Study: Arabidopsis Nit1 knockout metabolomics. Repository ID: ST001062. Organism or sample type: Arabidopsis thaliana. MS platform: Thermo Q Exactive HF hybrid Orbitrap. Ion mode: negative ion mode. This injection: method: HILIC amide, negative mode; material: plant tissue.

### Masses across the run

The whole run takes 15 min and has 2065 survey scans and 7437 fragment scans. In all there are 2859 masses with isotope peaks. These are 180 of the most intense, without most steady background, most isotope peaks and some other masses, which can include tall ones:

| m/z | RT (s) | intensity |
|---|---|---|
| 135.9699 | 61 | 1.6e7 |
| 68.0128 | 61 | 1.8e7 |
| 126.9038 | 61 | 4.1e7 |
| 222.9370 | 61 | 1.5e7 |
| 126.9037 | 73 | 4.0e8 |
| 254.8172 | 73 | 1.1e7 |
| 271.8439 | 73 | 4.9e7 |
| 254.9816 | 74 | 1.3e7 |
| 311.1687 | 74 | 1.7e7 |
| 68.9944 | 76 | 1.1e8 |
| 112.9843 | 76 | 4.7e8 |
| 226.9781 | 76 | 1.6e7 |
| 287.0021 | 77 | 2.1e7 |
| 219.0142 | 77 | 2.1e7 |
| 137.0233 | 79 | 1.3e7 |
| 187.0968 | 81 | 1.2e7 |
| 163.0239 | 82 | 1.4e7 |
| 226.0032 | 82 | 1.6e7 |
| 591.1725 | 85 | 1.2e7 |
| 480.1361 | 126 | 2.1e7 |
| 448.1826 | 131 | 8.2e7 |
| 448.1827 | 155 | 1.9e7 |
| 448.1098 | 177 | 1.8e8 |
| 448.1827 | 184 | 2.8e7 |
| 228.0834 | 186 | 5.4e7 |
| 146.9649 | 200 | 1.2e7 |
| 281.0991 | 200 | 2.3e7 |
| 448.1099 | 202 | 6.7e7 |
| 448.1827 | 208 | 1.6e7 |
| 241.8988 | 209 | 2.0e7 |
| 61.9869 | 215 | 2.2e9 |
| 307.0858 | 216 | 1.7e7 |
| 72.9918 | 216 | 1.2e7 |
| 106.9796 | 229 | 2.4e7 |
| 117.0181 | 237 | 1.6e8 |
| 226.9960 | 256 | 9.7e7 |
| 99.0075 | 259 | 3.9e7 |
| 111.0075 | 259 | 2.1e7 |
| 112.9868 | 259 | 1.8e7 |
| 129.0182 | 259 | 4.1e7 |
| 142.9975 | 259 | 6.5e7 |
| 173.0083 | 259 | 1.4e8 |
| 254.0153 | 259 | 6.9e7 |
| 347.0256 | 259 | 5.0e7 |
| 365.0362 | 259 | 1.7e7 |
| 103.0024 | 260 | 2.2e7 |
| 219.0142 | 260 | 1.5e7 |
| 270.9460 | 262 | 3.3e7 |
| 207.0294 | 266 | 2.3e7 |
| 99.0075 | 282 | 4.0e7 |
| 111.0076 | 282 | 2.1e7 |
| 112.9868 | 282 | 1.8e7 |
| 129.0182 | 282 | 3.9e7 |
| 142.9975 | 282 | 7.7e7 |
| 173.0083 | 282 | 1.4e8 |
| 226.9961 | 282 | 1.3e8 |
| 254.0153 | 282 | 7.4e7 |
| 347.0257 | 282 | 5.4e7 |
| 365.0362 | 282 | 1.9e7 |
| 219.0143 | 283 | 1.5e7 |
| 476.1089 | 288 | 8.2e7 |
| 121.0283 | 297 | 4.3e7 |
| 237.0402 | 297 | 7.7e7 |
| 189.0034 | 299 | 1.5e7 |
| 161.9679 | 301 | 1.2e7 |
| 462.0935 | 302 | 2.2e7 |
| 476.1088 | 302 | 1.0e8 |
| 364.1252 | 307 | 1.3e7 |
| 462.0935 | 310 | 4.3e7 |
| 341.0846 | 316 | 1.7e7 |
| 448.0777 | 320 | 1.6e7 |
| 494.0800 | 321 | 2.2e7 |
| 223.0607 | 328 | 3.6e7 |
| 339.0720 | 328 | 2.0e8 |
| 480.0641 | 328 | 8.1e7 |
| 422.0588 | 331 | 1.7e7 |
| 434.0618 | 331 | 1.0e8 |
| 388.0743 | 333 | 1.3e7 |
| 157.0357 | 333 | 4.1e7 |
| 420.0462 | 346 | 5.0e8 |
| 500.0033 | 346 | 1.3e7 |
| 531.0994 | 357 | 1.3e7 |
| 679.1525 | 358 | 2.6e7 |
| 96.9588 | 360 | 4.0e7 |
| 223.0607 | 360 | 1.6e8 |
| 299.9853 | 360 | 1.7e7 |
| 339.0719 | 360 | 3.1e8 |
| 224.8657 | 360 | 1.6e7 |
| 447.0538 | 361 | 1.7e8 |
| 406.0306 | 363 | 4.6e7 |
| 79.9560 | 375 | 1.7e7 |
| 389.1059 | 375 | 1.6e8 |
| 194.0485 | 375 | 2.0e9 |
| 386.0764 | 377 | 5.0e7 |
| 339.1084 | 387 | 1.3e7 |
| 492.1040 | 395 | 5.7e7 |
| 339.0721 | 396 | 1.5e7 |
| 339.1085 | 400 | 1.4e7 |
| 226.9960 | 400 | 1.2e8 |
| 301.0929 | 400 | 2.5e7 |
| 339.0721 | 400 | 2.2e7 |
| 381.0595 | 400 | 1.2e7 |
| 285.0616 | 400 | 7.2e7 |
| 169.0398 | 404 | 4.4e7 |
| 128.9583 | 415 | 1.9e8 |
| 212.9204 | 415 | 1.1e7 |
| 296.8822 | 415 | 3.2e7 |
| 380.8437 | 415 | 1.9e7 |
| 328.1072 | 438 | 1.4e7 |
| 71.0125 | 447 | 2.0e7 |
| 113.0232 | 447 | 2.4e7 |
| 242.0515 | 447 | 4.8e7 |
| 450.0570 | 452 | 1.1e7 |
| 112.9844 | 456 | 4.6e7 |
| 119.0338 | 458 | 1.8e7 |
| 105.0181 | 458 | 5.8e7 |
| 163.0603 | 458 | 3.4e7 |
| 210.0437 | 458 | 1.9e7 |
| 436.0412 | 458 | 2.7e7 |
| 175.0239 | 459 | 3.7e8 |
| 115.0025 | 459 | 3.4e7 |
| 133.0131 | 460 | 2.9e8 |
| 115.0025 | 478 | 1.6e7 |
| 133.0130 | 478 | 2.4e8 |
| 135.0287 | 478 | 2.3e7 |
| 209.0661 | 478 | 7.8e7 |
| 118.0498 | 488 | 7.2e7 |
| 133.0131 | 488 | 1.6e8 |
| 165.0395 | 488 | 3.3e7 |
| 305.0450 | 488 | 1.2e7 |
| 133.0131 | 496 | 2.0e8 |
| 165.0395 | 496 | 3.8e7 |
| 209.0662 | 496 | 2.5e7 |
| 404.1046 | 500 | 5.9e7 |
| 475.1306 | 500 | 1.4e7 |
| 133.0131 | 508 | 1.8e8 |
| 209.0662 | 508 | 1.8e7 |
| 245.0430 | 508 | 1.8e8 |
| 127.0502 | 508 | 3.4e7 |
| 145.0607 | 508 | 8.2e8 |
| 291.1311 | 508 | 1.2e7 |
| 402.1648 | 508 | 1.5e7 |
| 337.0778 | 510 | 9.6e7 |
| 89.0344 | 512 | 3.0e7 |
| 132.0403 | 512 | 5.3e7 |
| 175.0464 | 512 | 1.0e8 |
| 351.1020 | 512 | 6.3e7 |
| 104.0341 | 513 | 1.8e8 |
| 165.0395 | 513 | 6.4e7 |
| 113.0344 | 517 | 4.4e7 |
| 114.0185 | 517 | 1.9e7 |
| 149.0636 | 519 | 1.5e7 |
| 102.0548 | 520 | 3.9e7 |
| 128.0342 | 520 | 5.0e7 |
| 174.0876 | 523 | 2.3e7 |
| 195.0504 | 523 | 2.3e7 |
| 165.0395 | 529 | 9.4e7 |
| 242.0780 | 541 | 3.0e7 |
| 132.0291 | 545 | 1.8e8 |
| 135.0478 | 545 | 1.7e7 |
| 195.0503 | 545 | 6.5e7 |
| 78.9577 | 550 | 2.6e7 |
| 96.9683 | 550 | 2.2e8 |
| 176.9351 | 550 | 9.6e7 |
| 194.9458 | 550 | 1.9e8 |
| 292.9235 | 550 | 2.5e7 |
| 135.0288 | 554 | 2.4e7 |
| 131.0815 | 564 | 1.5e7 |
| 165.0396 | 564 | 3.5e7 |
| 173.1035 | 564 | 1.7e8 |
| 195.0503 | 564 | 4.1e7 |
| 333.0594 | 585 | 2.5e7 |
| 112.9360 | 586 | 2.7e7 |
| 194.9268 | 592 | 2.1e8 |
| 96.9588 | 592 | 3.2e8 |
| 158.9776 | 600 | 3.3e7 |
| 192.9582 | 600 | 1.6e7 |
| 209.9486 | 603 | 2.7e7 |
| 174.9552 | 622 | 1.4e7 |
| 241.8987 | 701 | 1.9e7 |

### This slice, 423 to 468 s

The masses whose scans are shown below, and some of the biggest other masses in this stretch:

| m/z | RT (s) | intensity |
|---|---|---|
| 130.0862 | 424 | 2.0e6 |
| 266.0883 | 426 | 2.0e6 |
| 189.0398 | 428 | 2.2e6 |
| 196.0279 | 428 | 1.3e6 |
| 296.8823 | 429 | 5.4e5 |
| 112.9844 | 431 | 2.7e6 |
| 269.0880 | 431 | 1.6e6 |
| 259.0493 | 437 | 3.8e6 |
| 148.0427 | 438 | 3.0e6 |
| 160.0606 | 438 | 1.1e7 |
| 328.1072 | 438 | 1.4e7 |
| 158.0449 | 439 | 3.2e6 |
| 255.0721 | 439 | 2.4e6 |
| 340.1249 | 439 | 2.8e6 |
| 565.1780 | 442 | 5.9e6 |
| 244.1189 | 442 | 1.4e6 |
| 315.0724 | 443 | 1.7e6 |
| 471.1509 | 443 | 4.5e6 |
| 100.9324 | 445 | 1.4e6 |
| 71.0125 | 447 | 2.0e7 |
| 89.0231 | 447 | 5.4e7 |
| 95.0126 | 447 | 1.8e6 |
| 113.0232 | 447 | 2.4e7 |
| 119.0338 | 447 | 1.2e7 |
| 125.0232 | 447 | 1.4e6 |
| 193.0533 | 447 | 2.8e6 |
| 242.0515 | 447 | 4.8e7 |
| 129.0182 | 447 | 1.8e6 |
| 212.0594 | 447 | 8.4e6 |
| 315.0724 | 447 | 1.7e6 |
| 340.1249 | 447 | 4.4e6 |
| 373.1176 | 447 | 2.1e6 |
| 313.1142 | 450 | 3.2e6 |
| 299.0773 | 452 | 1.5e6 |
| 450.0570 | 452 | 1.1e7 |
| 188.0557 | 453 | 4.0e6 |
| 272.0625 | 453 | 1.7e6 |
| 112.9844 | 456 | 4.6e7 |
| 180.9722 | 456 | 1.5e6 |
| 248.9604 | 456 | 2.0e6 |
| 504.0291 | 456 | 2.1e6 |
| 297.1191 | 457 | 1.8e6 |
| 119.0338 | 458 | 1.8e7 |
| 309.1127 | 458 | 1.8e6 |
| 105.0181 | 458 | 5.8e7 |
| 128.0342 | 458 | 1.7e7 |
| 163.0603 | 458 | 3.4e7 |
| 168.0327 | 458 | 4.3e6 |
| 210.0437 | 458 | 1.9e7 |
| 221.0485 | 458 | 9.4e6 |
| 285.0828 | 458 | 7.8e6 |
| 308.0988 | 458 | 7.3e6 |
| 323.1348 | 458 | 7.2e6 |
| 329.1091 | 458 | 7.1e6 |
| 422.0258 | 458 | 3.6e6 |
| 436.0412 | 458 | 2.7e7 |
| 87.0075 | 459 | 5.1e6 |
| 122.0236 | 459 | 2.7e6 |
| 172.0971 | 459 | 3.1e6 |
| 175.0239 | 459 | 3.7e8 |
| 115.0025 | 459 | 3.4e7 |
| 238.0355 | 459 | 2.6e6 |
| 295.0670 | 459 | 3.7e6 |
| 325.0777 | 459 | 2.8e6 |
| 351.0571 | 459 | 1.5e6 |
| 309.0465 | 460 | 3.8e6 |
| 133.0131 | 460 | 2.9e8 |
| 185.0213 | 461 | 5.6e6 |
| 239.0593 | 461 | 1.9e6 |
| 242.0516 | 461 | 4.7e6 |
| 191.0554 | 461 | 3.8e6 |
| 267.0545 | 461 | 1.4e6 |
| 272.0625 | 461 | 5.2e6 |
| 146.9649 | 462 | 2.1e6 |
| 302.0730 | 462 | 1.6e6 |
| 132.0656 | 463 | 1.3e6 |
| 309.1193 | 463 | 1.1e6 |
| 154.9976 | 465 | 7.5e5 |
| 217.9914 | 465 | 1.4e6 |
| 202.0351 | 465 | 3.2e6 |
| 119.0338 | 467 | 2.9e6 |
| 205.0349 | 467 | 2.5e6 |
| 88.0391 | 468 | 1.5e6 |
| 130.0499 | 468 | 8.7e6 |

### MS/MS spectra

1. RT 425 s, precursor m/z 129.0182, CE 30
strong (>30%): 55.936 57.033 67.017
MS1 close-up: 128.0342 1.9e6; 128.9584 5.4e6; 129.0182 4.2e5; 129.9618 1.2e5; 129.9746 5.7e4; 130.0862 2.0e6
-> Composition C5H5O4-; not identified further. This scan alone may not settle the call. Estimated probability 0.97. The spectrum may be mixed.
Annotated peaks: 57.033 C3H5O- (C2O3 lost); 67.017 C4H3O- (CH2O3 lost)

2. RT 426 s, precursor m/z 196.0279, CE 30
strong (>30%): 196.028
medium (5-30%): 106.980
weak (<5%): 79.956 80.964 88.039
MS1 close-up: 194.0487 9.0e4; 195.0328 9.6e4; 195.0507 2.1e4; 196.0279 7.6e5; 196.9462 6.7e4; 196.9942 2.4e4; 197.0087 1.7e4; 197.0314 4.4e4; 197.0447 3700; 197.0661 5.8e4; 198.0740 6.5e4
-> C5H10NO5S-; most likely C5H11NO5S as [M-H]-. No structure assigned. Estimated probability 0.86.
Annotated peaks: 80.964 HO3S- (C5H9NO2 lost); 88.039 C3H6NO2- (C2H4O3S lost); 106.980 C2H3O3S- (C3H7NO2 lost); 196.028 precursor
Possible structures for C5H11NO5S [M-H]- (probability): CN(CCS(=O)(=O)O)CC(=O)O (in silico) (0.14); Tauropine, CC(NCCS(=O)(=O)O)C(=O)O (0.13); none of these (0.73)

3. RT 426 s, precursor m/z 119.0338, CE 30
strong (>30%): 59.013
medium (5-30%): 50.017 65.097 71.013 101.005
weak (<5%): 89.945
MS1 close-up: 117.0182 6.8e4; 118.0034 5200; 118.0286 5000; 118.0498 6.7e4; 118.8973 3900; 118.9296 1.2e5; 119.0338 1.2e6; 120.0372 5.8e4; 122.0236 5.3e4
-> Possibly a dimer of the ion at 59.013. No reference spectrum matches. No formula scored well. Mass differences fit C2H4O2 to 59.013. Small ions: 71.013 C3H3O2-, 59.013 C2H3O2-.

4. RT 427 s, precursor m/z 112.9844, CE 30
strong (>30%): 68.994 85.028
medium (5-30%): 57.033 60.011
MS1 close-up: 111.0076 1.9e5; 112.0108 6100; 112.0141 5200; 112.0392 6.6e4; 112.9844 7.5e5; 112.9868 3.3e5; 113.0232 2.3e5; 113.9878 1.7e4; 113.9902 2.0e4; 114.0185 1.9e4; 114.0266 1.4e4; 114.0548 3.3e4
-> Composition C2F3O2-; not identified further. Much of the strong signal is not assigned to this ion.

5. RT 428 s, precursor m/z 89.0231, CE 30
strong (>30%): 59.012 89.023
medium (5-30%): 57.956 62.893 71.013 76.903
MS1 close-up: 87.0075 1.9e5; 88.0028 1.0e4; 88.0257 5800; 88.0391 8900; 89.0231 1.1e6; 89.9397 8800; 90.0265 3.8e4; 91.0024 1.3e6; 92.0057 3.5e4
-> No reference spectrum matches. No formula scored well. Mass differences fit H2O to 71.013, CH2O to 59.012. Small ions: 71.013 C3H3O2-, 59.012 C2H3O2-.

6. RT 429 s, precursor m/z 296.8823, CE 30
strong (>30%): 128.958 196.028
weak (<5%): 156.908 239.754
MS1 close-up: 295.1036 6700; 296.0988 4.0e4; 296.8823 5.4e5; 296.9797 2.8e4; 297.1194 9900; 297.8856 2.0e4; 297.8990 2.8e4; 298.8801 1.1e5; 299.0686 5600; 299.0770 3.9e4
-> Reads as inorganic or metal-containing ion. Estimated probability 0.65.

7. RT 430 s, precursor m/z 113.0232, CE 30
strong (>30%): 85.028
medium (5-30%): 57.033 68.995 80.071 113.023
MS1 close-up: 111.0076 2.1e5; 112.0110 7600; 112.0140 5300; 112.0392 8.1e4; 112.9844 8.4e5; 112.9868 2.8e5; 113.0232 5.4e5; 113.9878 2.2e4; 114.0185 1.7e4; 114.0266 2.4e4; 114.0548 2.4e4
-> C5H5O3-; most likely C5H6O3 as [M-H]-. No structure assigned. Estimated probability 0.87. The spectrum may be mixed.
Annotated peaks: 57.033 C3H5O- (C2O2 lost); 85.028 C4H5O2- (CO lost); 113.023 precursor
Possible structures for C5H6O3 [M-H]- (probability): CC1=C(O)C(=O)CO1 (0.39); 2-methyloxolane-3,4-dione, CC1OCC(=O)C1=O (0.06); 3-hydroxy-2H-pyran-5-one, O=C1C=C(O)COC1 (0.04); none of these (0.51)

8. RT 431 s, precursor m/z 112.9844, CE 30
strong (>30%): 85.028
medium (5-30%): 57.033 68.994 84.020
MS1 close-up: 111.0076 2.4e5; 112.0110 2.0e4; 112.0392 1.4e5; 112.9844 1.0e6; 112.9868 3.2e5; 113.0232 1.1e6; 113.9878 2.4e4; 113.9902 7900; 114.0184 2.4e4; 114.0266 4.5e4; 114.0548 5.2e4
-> Composition C2F3O2-; not identified further. Much of the strong signal is not assigned to this ion. The spectrum may be mixed.

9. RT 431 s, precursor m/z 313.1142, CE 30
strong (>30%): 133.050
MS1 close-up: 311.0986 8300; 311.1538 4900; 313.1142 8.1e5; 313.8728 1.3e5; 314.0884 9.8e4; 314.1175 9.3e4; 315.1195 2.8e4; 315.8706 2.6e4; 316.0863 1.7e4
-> Best ion formula, uncertain: C11H21O10-. Estimated probability 0.81.
Annotated peaks: 133.050 C5H9O4- (C6H12O6 lost)

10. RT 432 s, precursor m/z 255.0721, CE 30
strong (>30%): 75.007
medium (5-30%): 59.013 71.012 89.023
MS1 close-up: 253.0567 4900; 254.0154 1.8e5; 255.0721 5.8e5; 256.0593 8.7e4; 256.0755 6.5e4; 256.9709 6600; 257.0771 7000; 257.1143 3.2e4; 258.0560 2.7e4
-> Best ion formula, uncertain: C8H15O9-. Estimated probability 0.81.
Annotated peaks: 59.013 C2H3O2- (C6H12O7 lost); 71.012 C3H3O2- (C5H12O7 lost); 75.007 C2H3O3- (C6H12O6 lost); 89.023 C3H5O3- (C5H10O6 lost)
Possible structures for C8H16O9 [M-H]- (probability): O=C(CO)OC(O)C(O)C(O)C(O)C(O)CO (0.19); 2,3,4,5,6,7,8-heptahydroxyoctanoic acid, O=C(O)C(O)C(O)C(O)C(O)C(O)C(O)CO (0.08); 2-[(2R,3S,4R,5R)-1,2,3,4,5,6-hexahydroxyhexoxy]acetic acid, O=C(O)COC(O)C(O)C(O)C(O)C(O)CO (0.07); none of these (0.66)

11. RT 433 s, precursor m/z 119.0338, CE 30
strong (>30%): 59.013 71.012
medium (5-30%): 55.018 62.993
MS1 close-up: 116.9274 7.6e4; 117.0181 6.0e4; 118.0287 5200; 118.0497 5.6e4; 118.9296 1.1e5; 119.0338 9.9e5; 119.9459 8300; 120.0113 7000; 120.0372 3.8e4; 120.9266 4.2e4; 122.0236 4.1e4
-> Best ion formula, uncertain: C4H7O4-. Estimated probability 0.89.
Annotated peaks: 55.018 C3H3O- (CH2O2 + H2O lost); 59.013 C2H3O2- (C2H4O2 lost); 71.012 C3H3O2- (CH4O2 lost)

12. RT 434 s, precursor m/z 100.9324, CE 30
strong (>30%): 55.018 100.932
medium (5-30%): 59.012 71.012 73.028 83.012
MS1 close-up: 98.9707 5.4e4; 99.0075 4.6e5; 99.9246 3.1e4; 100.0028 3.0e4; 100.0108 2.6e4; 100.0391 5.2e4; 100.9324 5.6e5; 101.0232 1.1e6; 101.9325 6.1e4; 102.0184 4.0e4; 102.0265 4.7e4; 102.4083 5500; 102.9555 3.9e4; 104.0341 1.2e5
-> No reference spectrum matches. No formula scored well. The spectrum may be mixed.

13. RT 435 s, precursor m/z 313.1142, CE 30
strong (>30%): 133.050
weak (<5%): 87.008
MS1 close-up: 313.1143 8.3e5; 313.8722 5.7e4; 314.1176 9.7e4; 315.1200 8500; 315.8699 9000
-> Best ion formula, uncertain: C11H21O10-. Estimated probability 0.81.
Annotated peaks: 133.050 C5H9O4- (C6H12O6 lost)

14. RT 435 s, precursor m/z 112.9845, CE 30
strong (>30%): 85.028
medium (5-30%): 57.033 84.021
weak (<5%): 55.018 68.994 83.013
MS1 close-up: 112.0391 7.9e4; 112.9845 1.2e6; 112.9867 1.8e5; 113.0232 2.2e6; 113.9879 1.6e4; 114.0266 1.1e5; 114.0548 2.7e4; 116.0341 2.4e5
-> Composition C2F3O2-; not identified further. Much of the strong signal is not assigned to this ion. The spectrum may be mixed.

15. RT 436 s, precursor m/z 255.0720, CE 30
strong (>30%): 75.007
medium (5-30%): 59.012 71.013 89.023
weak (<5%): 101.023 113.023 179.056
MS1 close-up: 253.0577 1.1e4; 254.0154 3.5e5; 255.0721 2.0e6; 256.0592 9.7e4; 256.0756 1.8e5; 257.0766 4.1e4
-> Best ion formula, uncertain: C8H15O9-. Estimated probability 0.81.
Annotated peaks: 59.012 C2H3O2- (C6H12O7 lost); 71.013 C3H3O2- (C5H12O7 lost); 75.007 C2H3O3- (C6H12O6 lost); 89.023 C3H5O3- (C5H10O6 lost)
Possible structures for C8H16O9 [M-H]- (probability): O=C(CO)OC(O)C(O)C(O)C(O)C(O)CO (0.19); 2,3,4,5,6,7,8-heptahydroxyoctanoic acid, O=C(O)C(O)C(O)C(O)C(O)C(O)C(O)CO (0.08); 2-[(2R,3S,4R,5R)-1,2,3,4,5,6-hexahydroxyhexoxy]acetic acid, O=C(O)COC(O)C(O)C(O)C(O)C(O)CO (0.07); none of these (0.66)

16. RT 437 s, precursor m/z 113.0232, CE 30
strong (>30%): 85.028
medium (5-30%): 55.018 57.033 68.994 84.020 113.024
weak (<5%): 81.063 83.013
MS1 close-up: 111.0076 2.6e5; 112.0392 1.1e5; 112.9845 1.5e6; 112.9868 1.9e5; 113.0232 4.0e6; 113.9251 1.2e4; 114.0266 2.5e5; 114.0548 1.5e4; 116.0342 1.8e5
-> C5H5O3-; most likely C5H6O3 as [M-H]-. No structure assigned. Estimated probability 0.89.
Annotated peaks: 55.018 C3H3O- (C2H2O2 lost); 57.033 C3H5O- (C2O2 lost); 85.028 C4H5O2- (CO lost); 113.024 precursor
Possible structures for C5H6O3 [M-H]- (probability): CC1=C(O)C(=O)CO1 (0.39); 2-methyloxolane-3,4-dione, CC1OCC(=O)C1=O (0.06); 3-hydroxy-2H-pyran-5-one, O=C1C=C(O)COC1 (0.04); none of these (0.51)

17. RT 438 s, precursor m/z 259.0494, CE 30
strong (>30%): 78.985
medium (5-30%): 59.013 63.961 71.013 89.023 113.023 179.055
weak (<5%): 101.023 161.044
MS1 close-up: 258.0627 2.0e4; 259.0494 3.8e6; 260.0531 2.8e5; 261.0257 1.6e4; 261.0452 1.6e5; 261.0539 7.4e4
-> Composition C7H15O8S-; not identified further. Estimated probability 0.94.
Annotated peaks: 59.013 C2H3O2-; 71.013 C3H3O2-; 78.985 CH3O2S- (C6H12O6 lost); 89.023 C3H5O3- (C4H10O5S lost); 113.023 C5H5O3-; 179.055 C6H11O6- (CH4O2S lost)

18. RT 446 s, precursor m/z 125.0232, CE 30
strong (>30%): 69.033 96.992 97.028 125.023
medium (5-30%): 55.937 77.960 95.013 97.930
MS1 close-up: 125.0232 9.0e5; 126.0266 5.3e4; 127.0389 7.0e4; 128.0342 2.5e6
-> C6H5O3-; most likely C6H6O3 as [M-H]-. No structure assigned. Estimated probability 0.94. Class: Phenols.
Annotated peaks: 69.033 C4H5O- (C2O2 lost); 95.013 C5H3O2- (CH2O lost); 96.992 C4HO3- (C2H4 lost); 97.028 C5H5O2- (CO lost); 125.023 precursor
Possible structures for C6H6O3 [M-H]- (probability): 2,3-dihydroxycyclohexa-2,4-dien-1-one, O=C1CC=CC(O)=C1O (0.39); hydroxyl methyl furfural, Cc1c(O)coc1C=O (0.09); Hydroxyquinol, Oc1ccc(O)c(O)c1 (0.05); 5-hydroxy-7-oxabicyclo[4.1.0]hept-3-en-2-one, O=C1C=CC(O)C2OC12 (0.04); none of these (0.43)

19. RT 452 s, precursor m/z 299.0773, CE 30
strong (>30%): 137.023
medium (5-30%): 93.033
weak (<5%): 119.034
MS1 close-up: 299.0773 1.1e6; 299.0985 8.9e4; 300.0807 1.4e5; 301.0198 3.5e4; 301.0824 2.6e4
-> C13H15O8-; most likely C13H16O8 as [M-H]-. No structure assigned. Estimated probability 0.86.
Annotated peaks: 93.033 C6H5O-; 119.034 C4H7O4- (C9H8O4 lost); 137.023 C7H5O3- (C6H10O5 lost)
Possible structures for C13H16O8 [M-H]- (probability): O=C(O)c1ccccc1OC1OC(O)C(O)C(O)C1CO (0.06); O=C(O)c1cccc(OC2OC(CO)C(O)C(O)C2O)c1 (0.06); Benzoic acid + 1O, O-Hex, O=C(O)c1ccc(OC2OC(CO)C(O)C(O)C2O)cc1 (0.05); glucosyl salicylate, O=C(OC1OC(CO)C(O)C(O)C1O)c1ccccc1O (0.03); none of these (0.80)

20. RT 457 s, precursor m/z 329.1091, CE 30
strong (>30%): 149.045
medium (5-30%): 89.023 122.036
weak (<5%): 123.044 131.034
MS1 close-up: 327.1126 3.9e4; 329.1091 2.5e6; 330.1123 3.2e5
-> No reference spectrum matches. Tentative formulas, best first: C12H17N4O7- 0.11. Mass differences fit C6H12O6 to 149.045. Small ions: 89.023 C3H5O3-.

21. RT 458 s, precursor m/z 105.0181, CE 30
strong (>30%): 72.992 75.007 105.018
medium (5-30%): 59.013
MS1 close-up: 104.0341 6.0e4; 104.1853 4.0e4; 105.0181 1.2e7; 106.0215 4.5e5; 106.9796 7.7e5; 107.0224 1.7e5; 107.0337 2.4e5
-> Best ion formula, uncertain: C3H5O4-. Estimated probability 0.85.
Annotated peaks: 59.013 C2H3O2- (CH2O2 lost); 72.992 C2HO3- (CH4O lost); 75.007 C2H3O3- (CH2O lost); 105.018 precursor

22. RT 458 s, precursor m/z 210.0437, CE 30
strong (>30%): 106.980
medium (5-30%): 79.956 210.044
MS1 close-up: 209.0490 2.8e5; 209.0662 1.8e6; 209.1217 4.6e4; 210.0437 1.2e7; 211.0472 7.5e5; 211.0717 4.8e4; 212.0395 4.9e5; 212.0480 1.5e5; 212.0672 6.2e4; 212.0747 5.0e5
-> C6H12NO5S-; most likely C6H13NO5S as [M-H]-. No structure assigned. Estimated probability 0.75. Class: Organic sulfonic acids and derivatives.
Annotated peaks: 106.980 C2H3O3S- (C4H9NO2 lost); 210.044 precursor
Possible structures for C6H13NO5S [M-H]- (probability): O=S(=O)(O)CC[N+]1([O-])CCOCC1 (in silico) (0.12); CCON(CCS(=O)(=O)O)C(C)=O (in silico) (0.03); none of these (0.85)

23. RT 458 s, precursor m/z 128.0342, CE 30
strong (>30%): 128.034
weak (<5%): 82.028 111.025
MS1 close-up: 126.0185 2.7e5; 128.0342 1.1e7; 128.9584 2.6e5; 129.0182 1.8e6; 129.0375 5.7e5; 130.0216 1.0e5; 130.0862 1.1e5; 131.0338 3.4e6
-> Composition C5H6NO3-; not identified further. This scan alone may not settle the call. Estimated probability 0.96.
Annotated peaks: 82.028 C4H4NO- (CH2O2 lost); 128.034 precursor

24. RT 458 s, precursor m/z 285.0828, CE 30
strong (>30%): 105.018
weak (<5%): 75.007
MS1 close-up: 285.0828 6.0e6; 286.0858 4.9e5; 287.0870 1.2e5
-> [M-H]- of C9H18O10; a weak lead is O=C(OC(O)C(O)C(O)C(O)C(O)CO)C(O)CO or something close to it. Estimated probability 0.51.
Annotated peaks: 105.018 C3H5O4- (C6H12O6 lost)
Possible structures (probability): O=C(OC(O)C(O)C(O)C(O)C(O)CO)C(O)CO as [M-H]- (0.39); O=C(OCC(O)C(O)C(O)CO)C(O)CO as [M+HCOO]- (in silico) (0.06); 3-(1,2,3,4,5,6-hexahydroxyhexoxy)-2-hydroxypropanoic acid, O=C(O)C(O)COC(O)C(O)C(O)C(O)C(O)CO as [M-H]- (0.05); none of these (0.50)

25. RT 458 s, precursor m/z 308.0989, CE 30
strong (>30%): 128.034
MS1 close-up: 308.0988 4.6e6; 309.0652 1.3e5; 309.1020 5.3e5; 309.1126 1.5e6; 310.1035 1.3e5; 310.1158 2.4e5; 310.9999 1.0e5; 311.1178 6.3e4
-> C11H18NO9-; most likely C11H19NO9 as [M-H]-. No structure assigned. This scan alone may not settle the call. Estimated probability 0.82.
Annotated peaks: 128.034 C5H6NO3- (C6H12O6 lost)
Possible structures for C11H19NO9 [M-H]- (probability): NC(CCC(=O)OC1OC(CO)C(O)C(O)C1O)C(=O)O (0.34); none of these (0.66)

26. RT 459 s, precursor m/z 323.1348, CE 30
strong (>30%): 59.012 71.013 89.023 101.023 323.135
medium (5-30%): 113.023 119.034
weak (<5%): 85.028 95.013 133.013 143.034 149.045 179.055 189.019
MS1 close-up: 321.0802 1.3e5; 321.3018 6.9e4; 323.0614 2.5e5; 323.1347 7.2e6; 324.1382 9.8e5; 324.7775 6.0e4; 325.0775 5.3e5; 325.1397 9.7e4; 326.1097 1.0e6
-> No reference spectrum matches. Tentative formulas, best first: C13H23O9- 0.87; C14H19N4O5- 0.11. Under C13H23O9-: fragment formulas: 149.045 C5H9O5-, 143.034 C6H7O4-, 119.034 C4H7O4-, 113.023 C5H5O3-, 101.023 C4H5O3-, 89.023 C3H5O3-, 85.028 C4H5O2-, 71.013 C3H3O2-, 59.012 C2H3O2-.

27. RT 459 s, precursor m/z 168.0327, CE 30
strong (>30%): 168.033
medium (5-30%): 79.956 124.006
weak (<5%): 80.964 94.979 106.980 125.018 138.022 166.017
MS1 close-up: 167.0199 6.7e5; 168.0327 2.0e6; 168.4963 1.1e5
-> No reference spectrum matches. Tentative formulas, best first: C4H10NO4S- 0.88. The first would be C4H11NO4S as [M-H]-. Under C4H10NO4S-: assigned product ions: 138.022 C3H8NO3S-, 124.006 C2H6NO3S-, 106.980 C2H3O3S-, 94.979 CH3O3S-, 80.964 HO3S-.

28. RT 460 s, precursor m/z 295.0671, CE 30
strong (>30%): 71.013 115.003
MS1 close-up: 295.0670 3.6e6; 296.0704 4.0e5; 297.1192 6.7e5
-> C10H15O10-; most likely C10H16O10 as [M-H]-. No structure assigned. Estimated probability 0.98.
Annotated peaks: 71.013 C3H3O2-; 115.003 C4H3O4- (C6H12O6 lost)
Possible structures for C10H16O10 [M-H]- (probability): O=C(O)C=CC(=O)OC(O)C(O)C(O)C(O)C(O)CO (0.14); Malic acid-1-O-glucopyranoside, O=C(O)CC(OC1OC(CO)C(O)C(O)C1O)C(=O)O (0.07); O=CC(OC(=O)C(O)CC(=O)O)C(O)C(O)C(O)CO (0.03); none of these (0.76)

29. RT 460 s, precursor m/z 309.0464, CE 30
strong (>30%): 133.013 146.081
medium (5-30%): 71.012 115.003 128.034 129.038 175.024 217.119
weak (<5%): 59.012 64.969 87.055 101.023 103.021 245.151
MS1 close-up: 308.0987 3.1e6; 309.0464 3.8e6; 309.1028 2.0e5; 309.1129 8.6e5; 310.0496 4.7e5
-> Best ion formula, uncertain: C10H13O11-. Estimated probability 0.66.
Annotated peaks: 71.012 C3H3O2-; 101.023 C4H5O3-; 115.003 C4H3O4- (C6H10O7 lost); 133.013 C4H5O5- (C6H8O6 lost); 175.024 C6H7O6- (C4H6O5 lost)

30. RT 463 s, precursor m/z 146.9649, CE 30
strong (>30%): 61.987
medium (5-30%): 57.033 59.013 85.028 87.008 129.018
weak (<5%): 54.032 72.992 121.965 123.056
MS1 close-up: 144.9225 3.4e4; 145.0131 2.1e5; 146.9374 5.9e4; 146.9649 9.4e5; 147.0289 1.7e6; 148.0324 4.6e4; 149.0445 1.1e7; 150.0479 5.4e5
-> Reads as inorganic or metal-containing ion. This scan alone may not settle the call. Estimated probability 0.67. The spectrum may be mixed.

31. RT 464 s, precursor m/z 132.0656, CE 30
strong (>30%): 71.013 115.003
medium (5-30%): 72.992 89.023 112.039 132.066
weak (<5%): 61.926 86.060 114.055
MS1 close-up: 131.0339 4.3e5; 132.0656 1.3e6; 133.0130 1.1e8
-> Best ion formula, uncertain: C5H10NO3-. Much of the strong signal is not assigned to this ion.

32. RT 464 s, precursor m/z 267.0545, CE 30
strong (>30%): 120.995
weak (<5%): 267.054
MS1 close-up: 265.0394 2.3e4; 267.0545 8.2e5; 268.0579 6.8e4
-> Best ion formula, uncertain: C9H15O7S-. Estimated probability 0.72.
Annotated peaks: 120.995 C3H5O3S- (C6H10O4 lost); 267.054 precursor

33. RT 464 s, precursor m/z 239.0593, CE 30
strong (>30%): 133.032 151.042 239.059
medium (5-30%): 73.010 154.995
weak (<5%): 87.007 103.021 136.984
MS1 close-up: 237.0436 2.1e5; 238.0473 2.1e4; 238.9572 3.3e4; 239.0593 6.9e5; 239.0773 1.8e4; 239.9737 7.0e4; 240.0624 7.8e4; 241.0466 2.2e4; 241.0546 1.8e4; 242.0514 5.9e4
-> Best ion formula, uncertain: C8H15O6S-. Estimated probability 0.80.
Annotated peaks: 73.010 C3H5S- (C5H10O6 lost); 133.032 C5H9O2S- (C3H6O4 lost); 151.042 C5H11O3S- (C3H4O3 lost); 239.059 precursor

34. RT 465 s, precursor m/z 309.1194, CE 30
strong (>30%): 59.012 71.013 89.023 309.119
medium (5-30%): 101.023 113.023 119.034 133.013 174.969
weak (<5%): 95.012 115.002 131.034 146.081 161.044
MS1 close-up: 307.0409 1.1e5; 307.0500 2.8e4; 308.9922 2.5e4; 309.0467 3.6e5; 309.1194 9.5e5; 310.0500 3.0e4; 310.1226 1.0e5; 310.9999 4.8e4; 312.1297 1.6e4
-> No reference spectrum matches. Tentative formulas, best first: C12H21O9- 0.87; C13H17N4O5- 0.09. Under C12H21O9-: assigned ions: 133.013 C4H5O5-, 119.034 C4H7O4-, 115.002 C4H3O4-, 113.023 C5H5O3-, 101.023 C4H5O3-, 89.023 C3H5O3-, 71.013 C3H3O2-, 59.012 C2H3O2-.

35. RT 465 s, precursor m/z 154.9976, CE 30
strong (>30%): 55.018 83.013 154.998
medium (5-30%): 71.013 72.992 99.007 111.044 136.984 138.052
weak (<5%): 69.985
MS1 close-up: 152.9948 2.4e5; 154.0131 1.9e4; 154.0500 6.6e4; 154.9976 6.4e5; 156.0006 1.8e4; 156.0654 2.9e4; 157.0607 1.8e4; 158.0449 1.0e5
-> Best ion formula, uncertain: C6H3O5-. Estimated probability 0.86.
Annotated peaks: 55.018 C3H3O- (C3O4 lost); 71.013 C3H3O2- (C3O3 lost); 72.992 C2HO3- (C4H2O2 lost); 83.013 C4H3O2- (C2O3 lost); 99.007 C4H3O3- (C2O2 lost); 154.998 precursor
Possible structures for C6H4O5 [M-H]- (probability): 4,6-dioxopyran-2-carboxylic acid, O=C1C=C(C(=O)O)OC(=O)C1 (0.07); 2-(2,5-dioxooxolan-3-ylidene)acetic acid, O=C(O)C=C1CC(=O)OC1=O (0.03); 3,8,9,10-tetraoxapentacyclo[5.1.1.12,4.01,7.02,4]decan-5-ol, OC1CC23OC2(O3)C23OC12O3 (0.03); none of these (0.87)

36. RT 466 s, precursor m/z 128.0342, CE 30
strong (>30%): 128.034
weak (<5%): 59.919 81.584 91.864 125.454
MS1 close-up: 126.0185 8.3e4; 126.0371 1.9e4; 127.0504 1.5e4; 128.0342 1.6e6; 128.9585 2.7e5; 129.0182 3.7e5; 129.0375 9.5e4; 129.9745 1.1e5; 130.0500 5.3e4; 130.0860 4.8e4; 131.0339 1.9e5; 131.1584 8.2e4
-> Composition C5H6NO3-; not identified further. This scan alone may not settle the call.

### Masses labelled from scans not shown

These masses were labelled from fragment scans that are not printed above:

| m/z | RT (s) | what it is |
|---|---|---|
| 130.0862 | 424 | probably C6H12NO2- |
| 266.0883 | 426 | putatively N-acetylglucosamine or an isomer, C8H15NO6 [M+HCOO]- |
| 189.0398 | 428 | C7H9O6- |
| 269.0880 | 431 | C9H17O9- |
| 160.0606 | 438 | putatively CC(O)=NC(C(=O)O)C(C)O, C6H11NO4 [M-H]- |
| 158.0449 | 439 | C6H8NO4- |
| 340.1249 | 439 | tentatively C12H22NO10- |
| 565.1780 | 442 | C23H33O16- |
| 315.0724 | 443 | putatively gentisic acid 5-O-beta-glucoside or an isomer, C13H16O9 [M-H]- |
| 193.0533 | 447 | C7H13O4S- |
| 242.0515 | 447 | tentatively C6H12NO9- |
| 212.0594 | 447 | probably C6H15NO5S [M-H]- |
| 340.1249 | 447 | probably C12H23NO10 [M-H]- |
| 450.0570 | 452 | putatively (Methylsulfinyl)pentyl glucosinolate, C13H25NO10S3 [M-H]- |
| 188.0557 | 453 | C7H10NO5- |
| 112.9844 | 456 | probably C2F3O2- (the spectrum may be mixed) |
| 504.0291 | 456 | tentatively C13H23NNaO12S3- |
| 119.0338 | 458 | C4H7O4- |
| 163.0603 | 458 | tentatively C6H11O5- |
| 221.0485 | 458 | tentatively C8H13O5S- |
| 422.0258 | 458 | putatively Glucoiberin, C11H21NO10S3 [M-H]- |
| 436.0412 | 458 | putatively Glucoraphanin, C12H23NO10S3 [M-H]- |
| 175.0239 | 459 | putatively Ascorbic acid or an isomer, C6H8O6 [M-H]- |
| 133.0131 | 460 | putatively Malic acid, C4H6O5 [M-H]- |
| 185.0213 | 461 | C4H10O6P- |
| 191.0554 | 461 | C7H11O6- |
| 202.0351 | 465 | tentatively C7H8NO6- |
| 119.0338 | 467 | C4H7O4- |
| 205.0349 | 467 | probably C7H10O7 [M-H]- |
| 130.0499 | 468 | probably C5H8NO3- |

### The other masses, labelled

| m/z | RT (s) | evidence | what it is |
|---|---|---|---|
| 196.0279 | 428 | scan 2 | probably C5H11NO5S [M-H]- |
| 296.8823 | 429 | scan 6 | probably an inorganic or metal-containing ion |
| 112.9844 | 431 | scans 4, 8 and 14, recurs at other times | probably C2F3O2- (the spectrum may be mixed) (perhaps background, or a peak's tail) |
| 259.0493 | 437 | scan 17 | C7H15O8S- |
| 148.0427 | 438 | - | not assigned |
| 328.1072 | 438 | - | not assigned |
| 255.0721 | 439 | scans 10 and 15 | tentatively C8H15O9- |
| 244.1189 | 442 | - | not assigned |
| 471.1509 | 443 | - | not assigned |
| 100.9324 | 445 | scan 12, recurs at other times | not assigned (perhaps background, or a peak's tail) |
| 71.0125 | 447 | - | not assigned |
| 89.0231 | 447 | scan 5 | not assigned |
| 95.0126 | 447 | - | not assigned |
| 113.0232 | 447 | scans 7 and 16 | probably C5H6O3 [M-H]- (the spectrum may be mixed) |
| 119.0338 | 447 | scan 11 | tentatively C4H7O4- |
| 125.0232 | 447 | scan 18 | probably C6H6O3 [M-H]- |
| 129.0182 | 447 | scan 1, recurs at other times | probably C5H5O4- (the spectrum may be mixed) (perhaps background, or a peak's tail) |
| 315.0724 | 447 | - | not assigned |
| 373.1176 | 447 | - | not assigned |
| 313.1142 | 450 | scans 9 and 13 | tentatively C11H21O10- |
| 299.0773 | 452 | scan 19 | probably C13H16O8 [M-H]- |
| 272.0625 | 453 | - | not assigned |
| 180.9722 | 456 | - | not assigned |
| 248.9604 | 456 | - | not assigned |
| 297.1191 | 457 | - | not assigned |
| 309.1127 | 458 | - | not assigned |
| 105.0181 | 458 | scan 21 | tentatively C3H5O4- |
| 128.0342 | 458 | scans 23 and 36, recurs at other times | probably C5H6NO3- (perhaps background, or a peak's tail) |
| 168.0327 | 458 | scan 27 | not assigned |
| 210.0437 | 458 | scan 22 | probably C6H13NO5S [M-H]- |
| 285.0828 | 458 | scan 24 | tentatively O=C(OC(O)C(O)C(O)C(O)C(O)CO)C(O)CO or an isomer, C9H18O10 [M-H]- |
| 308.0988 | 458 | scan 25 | probably C11H19NO9 [M-H]- |
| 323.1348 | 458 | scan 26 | not assigned |
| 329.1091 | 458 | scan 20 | not assigned |
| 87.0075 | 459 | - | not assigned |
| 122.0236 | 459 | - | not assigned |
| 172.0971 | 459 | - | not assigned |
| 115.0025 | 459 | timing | probably [M-H-H2O]- of the molecule that gives 133.0131 (putatively Malic acid) |
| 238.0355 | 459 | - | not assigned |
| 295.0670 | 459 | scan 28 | probably C10H16O10 [M-H]- |
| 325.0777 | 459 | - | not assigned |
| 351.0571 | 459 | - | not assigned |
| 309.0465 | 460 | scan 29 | tentatively C10H13O11- |
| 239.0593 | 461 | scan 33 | tentatively C8H15O6S- |
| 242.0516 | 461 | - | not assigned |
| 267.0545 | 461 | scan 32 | tentatively C9H15O7S- |
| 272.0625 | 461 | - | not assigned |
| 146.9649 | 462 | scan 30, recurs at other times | probably an inorganic or metal-containing ion (perhaps background, or a peak's tail) |
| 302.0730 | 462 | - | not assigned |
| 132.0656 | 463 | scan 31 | tentatively C5H10NO3- (the spectrum may be mixed) |
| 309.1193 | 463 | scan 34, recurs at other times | not assigned (perhaps background, or a peak's tail) |
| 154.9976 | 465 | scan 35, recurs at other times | tentatively C6H3O5- (perhaps background, or a peak's tail) |
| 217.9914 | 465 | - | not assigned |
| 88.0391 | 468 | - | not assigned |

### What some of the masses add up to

- At 460 s, 2 masses probably come from one molecule, putatively Malic acid (C4H6O5): 133.0131 [M-H]- and 115.0025 [M-H-H2O]-.